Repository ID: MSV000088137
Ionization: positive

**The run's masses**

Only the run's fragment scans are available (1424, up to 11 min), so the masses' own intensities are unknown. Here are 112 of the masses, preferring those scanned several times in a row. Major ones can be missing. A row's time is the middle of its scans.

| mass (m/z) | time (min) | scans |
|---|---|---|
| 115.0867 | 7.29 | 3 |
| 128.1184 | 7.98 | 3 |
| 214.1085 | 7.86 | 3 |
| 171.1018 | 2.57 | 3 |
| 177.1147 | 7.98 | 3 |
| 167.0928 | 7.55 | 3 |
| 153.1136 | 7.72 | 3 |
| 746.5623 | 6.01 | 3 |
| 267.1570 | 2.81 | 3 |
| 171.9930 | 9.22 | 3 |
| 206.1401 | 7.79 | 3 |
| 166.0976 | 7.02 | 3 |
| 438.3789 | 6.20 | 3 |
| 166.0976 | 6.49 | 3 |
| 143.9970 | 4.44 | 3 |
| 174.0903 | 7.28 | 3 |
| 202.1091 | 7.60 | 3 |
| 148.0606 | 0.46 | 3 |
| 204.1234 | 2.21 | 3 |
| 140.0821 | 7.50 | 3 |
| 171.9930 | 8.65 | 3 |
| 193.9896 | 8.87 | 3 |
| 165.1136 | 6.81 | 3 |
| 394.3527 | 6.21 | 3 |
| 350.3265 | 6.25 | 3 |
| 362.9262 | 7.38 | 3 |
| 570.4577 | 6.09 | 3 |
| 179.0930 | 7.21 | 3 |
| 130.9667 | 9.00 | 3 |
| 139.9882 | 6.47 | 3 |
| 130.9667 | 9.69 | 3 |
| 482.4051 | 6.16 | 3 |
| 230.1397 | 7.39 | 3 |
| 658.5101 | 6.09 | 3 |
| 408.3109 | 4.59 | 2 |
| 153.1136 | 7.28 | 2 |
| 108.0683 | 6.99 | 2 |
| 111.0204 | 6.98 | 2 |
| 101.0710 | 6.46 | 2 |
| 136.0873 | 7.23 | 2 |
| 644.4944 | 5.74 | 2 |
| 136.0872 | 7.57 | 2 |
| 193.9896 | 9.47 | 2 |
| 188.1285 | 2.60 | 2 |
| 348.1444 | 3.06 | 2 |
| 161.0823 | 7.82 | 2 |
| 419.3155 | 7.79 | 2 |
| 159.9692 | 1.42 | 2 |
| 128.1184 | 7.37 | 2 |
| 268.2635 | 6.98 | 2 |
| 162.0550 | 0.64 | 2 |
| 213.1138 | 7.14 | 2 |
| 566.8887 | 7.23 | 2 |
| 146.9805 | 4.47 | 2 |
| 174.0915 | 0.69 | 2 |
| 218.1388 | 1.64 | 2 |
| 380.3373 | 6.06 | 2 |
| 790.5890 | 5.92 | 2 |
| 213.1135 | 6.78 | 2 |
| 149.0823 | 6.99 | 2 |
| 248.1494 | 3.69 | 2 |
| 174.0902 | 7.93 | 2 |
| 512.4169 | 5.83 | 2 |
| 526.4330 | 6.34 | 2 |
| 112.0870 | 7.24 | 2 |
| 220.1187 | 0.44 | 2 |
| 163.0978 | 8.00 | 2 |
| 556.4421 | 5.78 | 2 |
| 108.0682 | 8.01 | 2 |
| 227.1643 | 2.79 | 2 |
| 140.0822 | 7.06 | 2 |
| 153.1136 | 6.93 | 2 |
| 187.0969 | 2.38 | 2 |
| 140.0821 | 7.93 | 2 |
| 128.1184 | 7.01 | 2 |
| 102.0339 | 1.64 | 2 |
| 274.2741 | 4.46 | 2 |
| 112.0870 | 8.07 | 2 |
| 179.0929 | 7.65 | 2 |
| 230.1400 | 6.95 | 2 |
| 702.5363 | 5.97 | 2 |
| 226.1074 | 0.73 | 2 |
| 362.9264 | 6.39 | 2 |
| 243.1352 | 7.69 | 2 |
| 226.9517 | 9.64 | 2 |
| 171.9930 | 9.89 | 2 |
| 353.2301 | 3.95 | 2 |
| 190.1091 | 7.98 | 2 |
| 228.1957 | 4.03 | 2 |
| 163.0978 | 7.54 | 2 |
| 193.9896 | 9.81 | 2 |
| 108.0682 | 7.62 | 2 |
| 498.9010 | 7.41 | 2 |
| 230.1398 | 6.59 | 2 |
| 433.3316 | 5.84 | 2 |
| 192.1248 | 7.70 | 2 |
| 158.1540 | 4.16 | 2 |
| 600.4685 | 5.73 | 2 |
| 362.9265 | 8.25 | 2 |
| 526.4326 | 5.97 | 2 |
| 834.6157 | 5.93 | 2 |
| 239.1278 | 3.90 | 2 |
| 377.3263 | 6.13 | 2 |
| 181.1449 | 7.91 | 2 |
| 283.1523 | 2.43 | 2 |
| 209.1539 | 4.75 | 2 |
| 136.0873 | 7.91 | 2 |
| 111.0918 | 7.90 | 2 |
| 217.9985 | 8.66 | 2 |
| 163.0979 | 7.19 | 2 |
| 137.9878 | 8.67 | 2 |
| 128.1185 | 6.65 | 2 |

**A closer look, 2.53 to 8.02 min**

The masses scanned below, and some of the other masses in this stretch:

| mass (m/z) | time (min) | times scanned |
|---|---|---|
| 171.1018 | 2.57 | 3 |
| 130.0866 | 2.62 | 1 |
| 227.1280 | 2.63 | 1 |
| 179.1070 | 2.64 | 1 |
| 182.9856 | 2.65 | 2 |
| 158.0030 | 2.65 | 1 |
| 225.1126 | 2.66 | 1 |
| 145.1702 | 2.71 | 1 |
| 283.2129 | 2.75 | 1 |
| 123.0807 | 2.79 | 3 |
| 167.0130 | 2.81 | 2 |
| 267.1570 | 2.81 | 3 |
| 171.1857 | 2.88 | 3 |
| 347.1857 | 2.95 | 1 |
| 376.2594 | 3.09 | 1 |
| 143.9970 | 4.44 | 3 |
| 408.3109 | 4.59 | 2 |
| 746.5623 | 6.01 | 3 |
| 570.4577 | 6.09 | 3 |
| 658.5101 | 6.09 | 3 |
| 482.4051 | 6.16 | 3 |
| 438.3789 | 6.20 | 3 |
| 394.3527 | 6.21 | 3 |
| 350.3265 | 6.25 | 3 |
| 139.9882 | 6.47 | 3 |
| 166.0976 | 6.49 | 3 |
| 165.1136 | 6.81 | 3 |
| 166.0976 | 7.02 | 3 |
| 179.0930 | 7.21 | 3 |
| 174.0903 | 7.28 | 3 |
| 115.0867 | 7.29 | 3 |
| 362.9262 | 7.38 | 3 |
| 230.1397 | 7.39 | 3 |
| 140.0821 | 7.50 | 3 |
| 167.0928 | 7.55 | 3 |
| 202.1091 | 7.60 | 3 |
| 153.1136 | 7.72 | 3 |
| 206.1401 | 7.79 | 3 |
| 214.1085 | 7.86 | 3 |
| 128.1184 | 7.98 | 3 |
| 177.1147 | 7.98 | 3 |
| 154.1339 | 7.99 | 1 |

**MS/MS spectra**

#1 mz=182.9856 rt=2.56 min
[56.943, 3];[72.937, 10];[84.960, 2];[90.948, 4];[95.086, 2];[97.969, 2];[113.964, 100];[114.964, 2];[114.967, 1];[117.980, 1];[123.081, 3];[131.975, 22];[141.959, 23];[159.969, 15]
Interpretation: Reads as inorganic or metal-containing ion. Estimated probability 0.80.

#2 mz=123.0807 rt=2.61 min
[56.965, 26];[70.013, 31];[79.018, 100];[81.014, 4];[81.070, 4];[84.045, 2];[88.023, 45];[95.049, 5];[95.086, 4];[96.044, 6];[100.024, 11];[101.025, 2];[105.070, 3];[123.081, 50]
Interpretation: Likely formula C8H10O ([M+H]+, ion C8H11O+).

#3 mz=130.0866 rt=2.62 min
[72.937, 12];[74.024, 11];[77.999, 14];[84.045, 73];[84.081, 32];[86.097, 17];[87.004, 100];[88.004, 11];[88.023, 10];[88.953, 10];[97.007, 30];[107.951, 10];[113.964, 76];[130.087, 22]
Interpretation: Likely formula C6H11NO2 ([M+H]+, ion C6H12NO2+). Much of the strong signal is not assigned to this ion.

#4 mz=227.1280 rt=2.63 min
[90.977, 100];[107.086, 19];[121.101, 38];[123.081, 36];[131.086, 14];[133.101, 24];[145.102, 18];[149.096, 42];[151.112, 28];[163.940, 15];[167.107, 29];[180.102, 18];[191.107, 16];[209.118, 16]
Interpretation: Likely formula C12H18O4 ([M+H]+, ion C12H19O4+). Estimated probability 0.80.
Annotated peaks:
m/z 209.118 C12H17O3+ (loss of H2O)
m/z 191.107 C12H15O2+ (loss of 2 H2O)
m/z 167.107 C10H15O2+ (loss of C2H4O2)
m/z 151.112 C10H15O+ (loss of C2H4O3)
m/z 149.096 C10H13O+ (loss of C2H6O3)
m/z 145.102 C11H13+
m/z 133.101 C10H13+ (loss of C2H6O4)
m/z 131.086 C10H11+
m/z 123.081 C8H11O+
m/z 121.101 C9H13+
m/z 107.086 C8H11+

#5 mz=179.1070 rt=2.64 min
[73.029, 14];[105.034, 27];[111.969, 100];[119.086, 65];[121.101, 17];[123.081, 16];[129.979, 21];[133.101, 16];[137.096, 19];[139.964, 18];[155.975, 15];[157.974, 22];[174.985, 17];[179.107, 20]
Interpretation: Likely formula C11H14O2 ([M+H]+, ion C11H15O2+).

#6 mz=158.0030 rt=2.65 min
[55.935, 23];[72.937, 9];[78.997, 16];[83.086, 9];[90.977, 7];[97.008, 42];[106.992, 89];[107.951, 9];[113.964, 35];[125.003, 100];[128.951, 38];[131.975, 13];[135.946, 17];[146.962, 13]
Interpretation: Likely iron adduct ion: FeC5H10O2+. This scan alone may not settle the call. Estimated probability 0.95.

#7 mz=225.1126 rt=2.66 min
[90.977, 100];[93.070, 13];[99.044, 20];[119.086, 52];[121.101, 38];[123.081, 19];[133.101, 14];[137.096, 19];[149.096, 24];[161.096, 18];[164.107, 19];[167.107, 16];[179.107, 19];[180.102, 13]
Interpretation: Likely formula C12H16O4 ([M+H]+, ion C12H17O4+). Estimated probability 0.79.
Annotated peaks:
m/z 179.107 C11H15O2+ (loss of CH2O2)
m/z 167.107 C10H15O2+ (loss of C2H2O2)
m/z 161.096 C11H13O+ (loss of CH2O2 + H2O)
m/z 149.096 C10H13O+ (loss of C2H4O3)
m/z 137.096 C9H13O+ (loss of C3H4O3)
m/z 133.101 C10H13+ (loss of C2H4O4)
m/z 123.081 C8H11O+
m/z 121.101 C9H13+
m/z 119.086 C9H11+
m/z 99.044 C5H7O2+
m/z 93.070 C7H9+

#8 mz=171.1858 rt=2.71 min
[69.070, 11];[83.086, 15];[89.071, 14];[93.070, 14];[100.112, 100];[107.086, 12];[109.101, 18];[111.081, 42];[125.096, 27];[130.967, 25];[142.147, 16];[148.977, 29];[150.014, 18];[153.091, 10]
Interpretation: Likely formula C10H22N2 ([M+H]+, ion C10H23N2+). Much of the strong signal is not assigned to this ion.

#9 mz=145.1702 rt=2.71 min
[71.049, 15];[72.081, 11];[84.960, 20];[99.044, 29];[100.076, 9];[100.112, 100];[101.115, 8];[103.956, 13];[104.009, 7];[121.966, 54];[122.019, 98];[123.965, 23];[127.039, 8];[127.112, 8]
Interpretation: Likely formula C8H20N2 ([M+H]+, ion C8H21N2+). Much of the strong signal is not assigned to this ion.

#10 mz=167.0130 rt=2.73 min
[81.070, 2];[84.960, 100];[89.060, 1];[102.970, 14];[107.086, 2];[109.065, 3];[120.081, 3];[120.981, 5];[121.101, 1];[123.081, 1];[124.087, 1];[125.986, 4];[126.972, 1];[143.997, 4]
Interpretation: Reads as inorganic or metal-containing ion. Estimated probability 0.80.

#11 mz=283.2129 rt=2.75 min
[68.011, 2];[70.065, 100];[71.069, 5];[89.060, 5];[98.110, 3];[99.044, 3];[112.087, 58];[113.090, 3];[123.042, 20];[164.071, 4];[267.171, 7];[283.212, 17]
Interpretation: Candidate ion formulas, none certain: C14H27N4O2+ 0.55. If right, neutral C14H26N4O2, [M+H]+. If C14H27N4O2+: peaks explained: 112.087 C5H10N3+, 70.065 C4H8N+. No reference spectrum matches.

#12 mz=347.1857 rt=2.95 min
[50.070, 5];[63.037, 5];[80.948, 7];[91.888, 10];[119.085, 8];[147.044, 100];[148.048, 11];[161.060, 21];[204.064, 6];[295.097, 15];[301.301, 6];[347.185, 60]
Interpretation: Composition C20H27O5+; not identified further. Estimated probability 0.94.
Annotated peaks:
m/z 347.185 precursor
m/z 161.060 C10H9O2+
m/z 147.044 C9H7O2+
m/z 119.085 C9H11+

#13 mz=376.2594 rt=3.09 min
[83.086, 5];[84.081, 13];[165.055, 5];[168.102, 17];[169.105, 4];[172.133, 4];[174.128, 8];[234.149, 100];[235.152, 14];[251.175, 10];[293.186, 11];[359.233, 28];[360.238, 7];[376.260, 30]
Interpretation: Likely formula C21H33N3O3 ([M+H]+, ion C21H34N3O3+). Estimated probability 0.91.
Annotated peaks:
m/z 376.260 precursor
m/z 359.233 C21H31N2O3+ (loss of NH3)
m/z 293.186 C16H25N2O3+ (loss of C5H9N)
m/z 251.175 C14H23N2O2+
m/z 234.149 C14H20NO2+
m/z 174.128 C12H16N+
m/z 172.133 C9H18NO2+
m/z 168.102 C9H14NO2+
m/z 165.055 C9H9O3+
m/z 84.081 C5H10N+
m/z 83.086 C6H11+

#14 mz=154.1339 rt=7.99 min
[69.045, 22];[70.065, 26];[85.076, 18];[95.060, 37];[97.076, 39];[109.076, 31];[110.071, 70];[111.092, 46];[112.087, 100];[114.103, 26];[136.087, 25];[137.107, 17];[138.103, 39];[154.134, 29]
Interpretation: Likely formula C8H15N3 ([M+H]+, ion C8H16N3+). Estimated probability 0.84.
Annotated peaks:
m/z 154.134 precursor
m/z 138.103 C7H12N3+ (loss of CH4)
m/z 137.107 C8H13N2+ (loss of NH3)
m/z 114.103 C5H12N3+ (loss of C3H4)
m/z 112.087 C5H10N3+ (loss of C3H6)
m/z 111.092 C6H11N2+ (loss of C2H5N)
m/z 110.071 C5H8N3+ (loss of C3H8)
m/z 109.076 C6H9N2+ (loss of C2H7N)
m/z 97.076 C5H9N2+ (loss of C3H7N)
m/z 95.060 C5H7N2+ (loss of C3H9N)
m/z 85.076 C4H9N2+ (loss of C4H7N)
m/z 70.065 C4H8N+ (loss of C4H8N2)
m/z 69.045 C3H5N2+ (loss of C5H11N)

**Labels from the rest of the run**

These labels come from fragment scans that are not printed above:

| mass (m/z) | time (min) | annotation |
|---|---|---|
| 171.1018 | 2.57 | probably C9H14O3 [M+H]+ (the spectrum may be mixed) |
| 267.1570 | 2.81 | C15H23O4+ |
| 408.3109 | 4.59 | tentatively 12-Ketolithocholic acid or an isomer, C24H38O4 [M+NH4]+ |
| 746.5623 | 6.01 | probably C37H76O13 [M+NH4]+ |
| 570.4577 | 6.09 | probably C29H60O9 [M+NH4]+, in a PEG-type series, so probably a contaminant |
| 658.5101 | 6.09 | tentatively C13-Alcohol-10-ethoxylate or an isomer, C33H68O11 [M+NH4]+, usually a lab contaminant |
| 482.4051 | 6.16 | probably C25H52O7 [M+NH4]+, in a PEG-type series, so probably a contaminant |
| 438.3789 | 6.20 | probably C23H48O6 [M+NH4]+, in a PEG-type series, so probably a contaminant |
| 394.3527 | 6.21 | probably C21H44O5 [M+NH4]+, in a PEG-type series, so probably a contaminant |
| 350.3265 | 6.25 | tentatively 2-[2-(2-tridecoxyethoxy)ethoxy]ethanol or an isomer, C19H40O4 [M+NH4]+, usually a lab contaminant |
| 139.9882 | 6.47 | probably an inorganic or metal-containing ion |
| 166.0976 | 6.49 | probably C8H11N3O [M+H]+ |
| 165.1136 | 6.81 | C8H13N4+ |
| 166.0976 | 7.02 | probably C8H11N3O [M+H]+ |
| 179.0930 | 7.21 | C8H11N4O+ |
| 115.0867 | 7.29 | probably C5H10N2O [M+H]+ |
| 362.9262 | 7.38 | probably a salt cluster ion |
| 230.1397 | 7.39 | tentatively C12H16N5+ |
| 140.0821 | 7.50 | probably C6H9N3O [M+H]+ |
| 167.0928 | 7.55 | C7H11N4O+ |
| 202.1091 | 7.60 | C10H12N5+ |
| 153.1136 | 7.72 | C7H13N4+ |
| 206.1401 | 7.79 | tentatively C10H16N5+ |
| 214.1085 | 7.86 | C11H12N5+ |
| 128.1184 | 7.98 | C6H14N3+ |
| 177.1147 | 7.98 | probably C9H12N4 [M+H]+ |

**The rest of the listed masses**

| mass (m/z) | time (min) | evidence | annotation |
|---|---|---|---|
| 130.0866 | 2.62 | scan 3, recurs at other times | probably C6H11NO2 [M+H]+ (the spectrum may be mixed) (perhaps background, or a peak's tail) |
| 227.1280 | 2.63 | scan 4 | probably C12H18O4 [M+H]+ |
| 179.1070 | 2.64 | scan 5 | probably C11H14O2 [M+H]+ |
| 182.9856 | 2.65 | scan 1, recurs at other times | probably an inorganic or metal-containing ion (perhaps background, or a peak's tail) |
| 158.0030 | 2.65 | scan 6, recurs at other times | probably an iron adduct ion (perhaps background, or a peak's tail) |
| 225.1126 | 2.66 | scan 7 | probably C12H16O4 [M+H]+ |
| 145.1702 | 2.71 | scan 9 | probably C8H20N2 [M+H]+ (the spectrum may be mixed) |
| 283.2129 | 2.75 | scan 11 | unknown |
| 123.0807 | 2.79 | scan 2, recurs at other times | probably C8H10O [M+H]+ (perhaps background, or a peak's tail) |
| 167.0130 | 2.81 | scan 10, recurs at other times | probably an inorganic or metal-containing ion (perhaps background, or a peak's tail) |
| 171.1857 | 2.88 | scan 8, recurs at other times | probably C10H22N2 [M+H]+ (the spectrum may be mixed) (perhaps background, or a peak's tail) |
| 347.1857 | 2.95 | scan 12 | C20H27O5+ |
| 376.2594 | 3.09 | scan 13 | probably C21H33N3O3 [M+H]+ |
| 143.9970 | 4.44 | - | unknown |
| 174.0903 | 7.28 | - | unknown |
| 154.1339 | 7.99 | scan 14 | probably C8H15N3 [M+H]+ |